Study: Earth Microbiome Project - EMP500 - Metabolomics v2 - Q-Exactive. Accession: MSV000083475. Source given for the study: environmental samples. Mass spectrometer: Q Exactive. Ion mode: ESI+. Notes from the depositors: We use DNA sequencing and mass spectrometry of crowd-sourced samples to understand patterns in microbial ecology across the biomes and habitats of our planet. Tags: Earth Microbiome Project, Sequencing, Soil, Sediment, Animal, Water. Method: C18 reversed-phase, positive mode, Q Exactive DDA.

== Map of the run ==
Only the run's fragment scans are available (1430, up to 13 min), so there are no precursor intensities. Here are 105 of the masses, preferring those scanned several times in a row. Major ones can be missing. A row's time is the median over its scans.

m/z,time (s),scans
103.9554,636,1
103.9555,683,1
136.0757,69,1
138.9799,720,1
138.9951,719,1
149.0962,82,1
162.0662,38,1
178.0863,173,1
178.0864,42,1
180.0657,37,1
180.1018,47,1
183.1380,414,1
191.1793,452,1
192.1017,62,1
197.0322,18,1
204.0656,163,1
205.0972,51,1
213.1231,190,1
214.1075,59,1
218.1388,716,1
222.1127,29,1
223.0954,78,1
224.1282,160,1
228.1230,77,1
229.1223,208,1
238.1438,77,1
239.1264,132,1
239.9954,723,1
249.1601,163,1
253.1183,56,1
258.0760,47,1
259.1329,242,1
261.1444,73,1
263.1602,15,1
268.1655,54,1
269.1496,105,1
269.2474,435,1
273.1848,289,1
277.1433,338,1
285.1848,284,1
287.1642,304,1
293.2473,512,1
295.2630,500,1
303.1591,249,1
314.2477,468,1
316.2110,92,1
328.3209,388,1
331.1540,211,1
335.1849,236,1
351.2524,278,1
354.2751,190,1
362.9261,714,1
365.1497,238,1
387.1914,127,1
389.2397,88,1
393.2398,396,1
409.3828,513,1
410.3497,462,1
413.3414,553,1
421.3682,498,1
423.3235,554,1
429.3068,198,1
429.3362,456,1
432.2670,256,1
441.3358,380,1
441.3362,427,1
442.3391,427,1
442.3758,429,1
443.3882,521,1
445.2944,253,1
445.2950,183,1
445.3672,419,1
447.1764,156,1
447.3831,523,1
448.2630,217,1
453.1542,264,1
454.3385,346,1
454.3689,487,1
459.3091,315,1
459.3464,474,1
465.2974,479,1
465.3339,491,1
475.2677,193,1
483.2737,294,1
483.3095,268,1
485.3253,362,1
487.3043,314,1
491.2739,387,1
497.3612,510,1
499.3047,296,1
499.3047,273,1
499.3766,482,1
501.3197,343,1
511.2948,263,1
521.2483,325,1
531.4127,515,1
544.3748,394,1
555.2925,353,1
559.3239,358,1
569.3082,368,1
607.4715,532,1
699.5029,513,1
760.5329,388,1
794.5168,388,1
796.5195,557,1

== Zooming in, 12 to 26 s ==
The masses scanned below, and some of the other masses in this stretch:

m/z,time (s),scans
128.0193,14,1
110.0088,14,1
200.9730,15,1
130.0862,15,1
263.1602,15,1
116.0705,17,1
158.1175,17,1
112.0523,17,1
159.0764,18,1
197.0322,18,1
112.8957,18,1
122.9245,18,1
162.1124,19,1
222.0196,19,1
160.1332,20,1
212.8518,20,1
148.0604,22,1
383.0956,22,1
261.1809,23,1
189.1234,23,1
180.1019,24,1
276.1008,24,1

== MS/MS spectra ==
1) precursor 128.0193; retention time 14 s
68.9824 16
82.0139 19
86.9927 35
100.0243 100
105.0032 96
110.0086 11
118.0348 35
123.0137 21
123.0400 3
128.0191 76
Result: Reads as magnesium adduct ion (MgC3H6NO3+). Confidence 0.73.

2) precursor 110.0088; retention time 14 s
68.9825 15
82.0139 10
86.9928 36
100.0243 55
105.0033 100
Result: Reads as magnesium adduct ion (MgC3H4NO2+). Confidence 0.96.

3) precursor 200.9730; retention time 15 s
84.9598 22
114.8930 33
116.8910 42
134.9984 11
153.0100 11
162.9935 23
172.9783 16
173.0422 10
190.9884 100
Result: Reads as calcium adduct ion (CaC8H3NO3+). This scan alone may not settle the call. Confidence 0.91.

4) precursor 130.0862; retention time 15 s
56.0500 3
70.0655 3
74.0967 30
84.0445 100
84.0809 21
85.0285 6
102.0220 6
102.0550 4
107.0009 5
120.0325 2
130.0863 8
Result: [M+H]+ of C6H11NO2; best candidate, uncertain: Pipecolic acid, O=C(O)C1CCCCN1. Confidence 0.62. Likely class: Carboxylic acids and derivatives.
Fragment ions: 130.0863 C6H12NO2+ (precursor); 85.0285 C4H5O2+ loss of C2H7N; 84.0809 C5H10N+ loss of CH2O2; 84.0445 C4H6NO+ loss of C2H6O; 74.0967 C4H12N+ loss of C2O2
Structure candidates for C6H11NO2 [M+H]+, most likely first: Pipecolic acid, O=C(O)C1CCCCN1: 62%; something else: 38%

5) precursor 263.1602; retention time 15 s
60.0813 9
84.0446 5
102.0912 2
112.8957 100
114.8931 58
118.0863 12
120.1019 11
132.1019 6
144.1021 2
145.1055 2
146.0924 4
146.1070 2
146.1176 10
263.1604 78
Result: Best ion formula, uncertain: C11H23N2O5+. Another ion of the same compound would help confirm this. Some main peaks are unassigned, so the spectrum may be mixed.

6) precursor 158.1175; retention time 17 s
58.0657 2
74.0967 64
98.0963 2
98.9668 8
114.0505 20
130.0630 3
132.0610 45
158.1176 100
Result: Best ion formula, uncertain: C8H16NO2+.

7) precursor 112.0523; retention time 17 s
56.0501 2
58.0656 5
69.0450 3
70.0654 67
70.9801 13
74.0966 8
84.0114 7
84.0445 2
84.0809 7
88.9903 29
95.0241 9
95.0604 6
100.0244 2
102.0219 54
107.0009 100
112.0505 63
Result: Small ions: 95.0241 C4H3N2O+.

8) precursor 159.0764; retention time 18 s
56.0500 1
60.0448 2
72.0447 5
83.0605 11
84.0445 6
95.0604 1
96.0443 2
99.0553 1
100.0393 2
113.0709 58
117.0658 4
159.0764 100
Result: C6H10N2O3, seen as [M+H]+. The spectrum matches 5-hydroxyectoine, CC1=NC(C(=O)O)C(O)CN1 (MSI level 2). Belongs to Organic acids and derivatives / Carboxylic acids and derivatives.
Fragment ions: 159.0764 C6H11N2O3+ (precursor); 117.0658 C4H9N2O2+ loss of C2H2O; 113.0709 C5H9N2O+ loss of CH2O2; 100.0393 C4H6NO2+ loss of C2H5NO; 99.0553 C4H7N2O+ loss of C2H4O2; 96.0443 C5H6NO+ loss of CH5NO2; 95.0604 C5H7N2+ loss of CH2O2 + H2O; 84.0445 C4H6NO+ loss of C2H5NO2; 83.0605 C4H7N2+ loss of C2H4O3; 72.0447 C3H6NO+ loss of C3H5NO2; 60.0448 C2H6NO+ loss of C4H5NO2; 56.0500 C3H6N+

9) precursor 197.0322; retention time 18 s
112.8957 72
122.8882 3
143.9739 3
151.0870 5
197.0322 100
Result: Appears at about the same time as scan 8, and the two masses fit one molecule, C6H10N2O3, as [M+H]+ there and [M+K]+ here. The ion is then C6H10KN2O3+.

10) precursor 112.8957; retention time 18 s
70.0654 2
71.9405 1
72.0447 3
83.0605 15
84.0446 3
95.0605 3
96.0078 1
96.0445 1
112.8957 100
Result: No annotation.

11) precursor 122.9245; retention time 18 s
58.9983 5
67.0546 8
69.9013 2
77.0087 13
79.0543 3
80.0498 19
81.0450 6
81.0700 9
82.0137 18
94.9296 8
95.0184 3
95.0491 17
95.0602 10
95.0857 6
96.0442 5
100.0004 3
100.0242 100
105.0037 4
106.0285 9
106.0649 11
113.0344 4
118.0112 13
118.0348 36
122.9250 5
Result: Unassigned.

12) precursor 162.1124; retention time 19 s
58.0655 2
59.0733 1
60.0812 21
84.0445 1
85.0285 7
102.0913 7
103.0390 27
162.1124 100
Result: The ion is C7H16NO3+. Confidence 1.00. Likely class: Organonitrogen compounds.
Fragment ions: 162.1124 C7H16NO3+ (precursor); 103.0390 C4H7O3+ loss of C3H9N; 102.0913 C5H12NO+ loss of C2H4O2; 85.0285 C4H5O2+; 60.0812 C3H10N+; 58.0655 C3H8N+

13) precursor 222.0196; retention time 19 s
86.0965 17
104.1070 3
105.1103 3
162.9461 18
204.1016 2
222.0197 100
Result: [M+K]+ of C5H13NO4S, probably choline sulfate, C[N+](C)(C)CCOS(=O)(=O)[O-]. Confidence 0.74.
Fragment ions: 222.0197 C5H13KNO4S+ (precursor); 162.9461 C2H4KO4S+ loss of C3H9N; 86.0965 C5H12N+
Structure candidates for C5H13NO4S [M+K]+, most likely first: choline sulfate, C[N+](C)(C)CCOS(=O)(=O)[O-]: 74%; something else: 26%

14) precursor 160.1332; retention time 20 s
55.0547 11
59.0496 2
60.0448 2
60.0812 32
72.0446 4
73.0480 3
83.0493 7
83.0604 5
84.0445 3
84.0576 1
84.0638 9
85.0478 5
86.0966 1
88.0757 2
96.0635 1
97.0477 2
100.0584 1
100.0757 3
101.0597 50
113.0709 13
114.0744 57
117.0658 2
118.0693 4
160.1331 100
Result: Best ion formula, uncertain: C8H18NO2+. Confidence 0.89.
Fragment ions: 160.1331 C8H18NO2+ (precursor); 101.0597 C5H9O2+ loss of C3H9N; 100.0757 C5H10NO+ loss of C3H8O; 88.0757 C4H10NO+ loss of C4H8O; 84.0445 C4H6NO+; 83.0493 C5H7O+; 72.0446 C3H6NO+ loss of C5H12O; 60.0812 C3H10N+; 55.0547 C4H7+

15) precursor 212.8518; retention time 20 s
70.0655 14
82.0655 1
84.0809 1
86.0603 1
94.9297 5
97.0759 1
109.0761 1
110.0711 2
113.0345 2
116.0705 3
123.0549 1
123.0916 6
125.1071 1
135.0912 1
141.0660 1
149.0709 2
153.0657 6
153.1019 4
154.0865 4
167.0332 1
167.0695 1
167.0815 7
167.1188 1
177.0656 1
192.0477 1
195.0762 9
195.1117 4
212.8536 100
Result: No annotation.

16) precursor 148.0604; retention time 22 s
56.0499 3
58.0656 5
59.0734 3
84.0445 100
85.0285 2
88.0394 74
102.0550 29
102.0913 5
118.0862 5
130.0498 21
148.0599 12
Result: [M+H]+ of C5H9NO4; best candidate, uncertain: glutamic acid, NC(CCC(=O)O)C(=O)O. Confidence 0.51. Likely class: Carboxylic acids and derivatives.
Fragment ions: 148.0599 C5H10NO4+ (precursor); 130.0498 C5H8NO3+ loss of H2O; 102.0550 C4H8NO2+ loss of CH2O2; 88.0394 C3H6NO2+ loss of C2H4O2; 84.0445 C4H6NO+ loss of CH2O2 + H2O; 58.0656 C3H8N+ loss of C2H2O4
Structure candidates for C5H9NO4 [M+H]+, most likely first: glutamic acid, NC(CCC(=O)O)C(=O)O: 51%; CC(N)(CC(=O)O)C(=O)O: 8%; 3-Aminopentanedioic acid, NC(CC(=O)O)CC(=O)O: 7%; N-methyl-d-aspartic acid, CNC(CC(=O)O)C(=O)O: 3%; something else: 31%

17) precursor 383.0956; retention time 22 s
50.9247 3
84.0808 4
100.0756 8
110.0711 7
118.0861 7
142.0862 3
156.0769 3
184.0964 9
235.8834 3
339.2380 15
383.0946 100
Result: Small ions: 156.0769 C6H10N3O2+, 142.0862 C7H12NO2+, 118.0861 C5H12NO2+, 110.0711 C5H8N3+, 100.0756 C5H10NO+, 84.0808 C5H10N+. Often a marker: 110.0711 (histidine immonium), 84.0808 (lysine or pipecolate immonium); isomers are possible.

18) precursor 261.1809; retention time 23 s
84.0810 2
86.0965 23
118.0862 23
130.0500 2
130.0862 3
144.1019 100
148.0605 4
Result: Best ion formula, uncertain: C12H25N2O4+. Confidence 0.52.
Fragment ions: 144.1019 C7H14NO2+; 118.0862 C5H12NO2+; 86.0965 C5H12N+

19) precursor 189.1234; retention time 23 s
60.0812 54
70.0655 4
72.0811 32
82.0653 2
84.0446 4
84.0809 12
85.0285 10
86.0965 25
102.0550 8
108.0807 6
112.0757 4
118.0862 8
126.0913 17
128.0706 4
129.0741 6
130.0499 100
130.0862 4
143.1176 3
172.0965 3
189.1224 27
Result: The ion is C8H17N2O3+. Confidence 1.00.
Fragment ions: 189.1224 C8H17N2O3+ (precursor); 130.0862 C6H12NO2+ loss of C2H5NO; 130.0499 C5H8NO3+ loss of C3H9N; 126.0913 C7H12NO+ loss of CH5NO2; 118.0862 C5H12NO2+ loss of C3H5NO; 112.0757 C6H10NO+ loss of C2H7NO2; 108.0807 C7H10N+; 102.0550 C4H8NO2+ loss of C4H9NO; 86.0965 C5H12N+; 85.0285 C4H5O2+; 84.0809 C5H10N+; 84.0446 C4H6NO+; 72.0811 C4H10N+; 70.0655 C4H8N+; 60.0812 C3H10N+

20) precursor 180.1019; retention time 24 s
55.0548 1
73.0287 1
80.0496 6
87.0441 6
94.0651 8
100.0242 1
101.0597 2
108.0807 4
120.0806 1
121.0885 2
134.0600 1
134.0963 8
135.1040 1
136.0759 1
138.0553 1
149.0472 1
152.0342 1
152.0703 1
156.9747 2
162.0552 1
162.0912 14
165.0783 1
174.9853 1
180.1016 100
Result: The ion is C10H14NO2+. Confidence 0.93.
Fragment ions: 180.1016 C10H14NO2+ (precursor); 165.0783 C9H11NO2+•; 162.0912 C10H12NO+ loss of H2O; 152.0703 C8H10NO2+ loss of C2H4; 138.0553 C7H8NO2+ loss of C3H6; 136.0759 C8H10NO+ loss of C2H4O; 134.0963 C9H12N+ loss of CH2O2; 134.0600 C8H8NO+ loss of C2H6O; 120.0806 C8H10N+ loss of C2H4O2; 108.0807 C7H10N+ loss of C3H4O2; 101.0597 C5H9O2+ loss of C5H5N; 94.0651 C6H8N+ loss of C4H6O2; 87.0441 C4H7O2+ loss of C6H7N; 80.0496 C5H6N+; 73.0287 C3H5O2+; 55.0548 C4H7+

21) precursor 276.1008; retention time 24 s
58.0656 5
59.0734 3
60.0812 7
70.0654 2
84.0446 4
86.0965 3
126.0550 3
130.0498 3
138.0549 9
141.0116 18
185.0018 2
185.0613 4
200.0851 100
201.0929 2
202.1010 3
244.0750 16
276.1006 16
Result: Best ion formula, uncertain: C10H18N3O4S+. Another ion of the same compound would help confirm this. Confidence 0.64.
Fragment ions: 276.1006 C10H18N3O4S+ (precursor); 244.0750 C9H14N3O3S+ loss of CH4O; 200.0851 C8H14N3OS+ loss of C2H4O3; 141.0116 C5H5N2OS+; 138.0549 C7H8NO2+; 60.0812 C3H10N+; 58.0656 C3H8N+

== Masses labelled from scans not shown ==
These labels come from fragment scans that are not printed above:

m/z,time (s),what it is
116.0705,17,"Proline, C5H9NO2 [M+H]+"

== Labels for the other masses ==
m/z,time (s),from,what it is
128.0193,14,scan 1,probably a magnesium adduct ion
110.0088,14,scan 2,probably a magnesium adduct ion
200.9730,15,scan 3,probably a calcium adduct ion
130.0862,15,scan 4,"tentatively Pipecolic acid, C6H11NO2 [M+H]+"
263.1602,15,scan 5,tentatively C11H23N2O5+ (the spectrum may be mixed)
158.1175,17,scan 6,tentatively C8H16NO2+
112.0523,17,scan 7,unassigned
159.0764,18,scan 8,"putatively 5-hydroxyectoine, C6H10N2O3 [M+H]+"
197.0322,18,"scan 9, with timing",probably [M+K]+ of the molecule that gives 159.0764 (putatively 5-hydroxyectoine)
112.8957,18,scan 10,unassigned
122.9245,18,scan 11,unassigned
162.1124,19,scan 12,C7H16NO3+
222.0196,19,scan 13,"likely choline sulfate, C5H13NO4S [M+K]+"
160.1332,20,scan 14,tentatively C8H18NO2+
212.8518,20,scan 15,unassigned
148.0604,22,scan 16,"tentatively glutamic acid, C5H9NO4 [M+H]+"
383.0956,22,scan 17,unassigned
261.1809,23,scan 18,tentatively C12H25N2O4+
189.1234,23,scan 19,C8H17N2O3+
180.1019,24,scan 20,C10H14NO2+
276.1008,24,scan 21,tentatively C10H18N3O4S+

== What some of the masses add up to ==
- At 18 s, 2 masses probably come from one molecule, putatively 5-hydroxyectoine (C6H10N2O3): 159.0764 [M+H]+ and 197.0322 [M+K]+.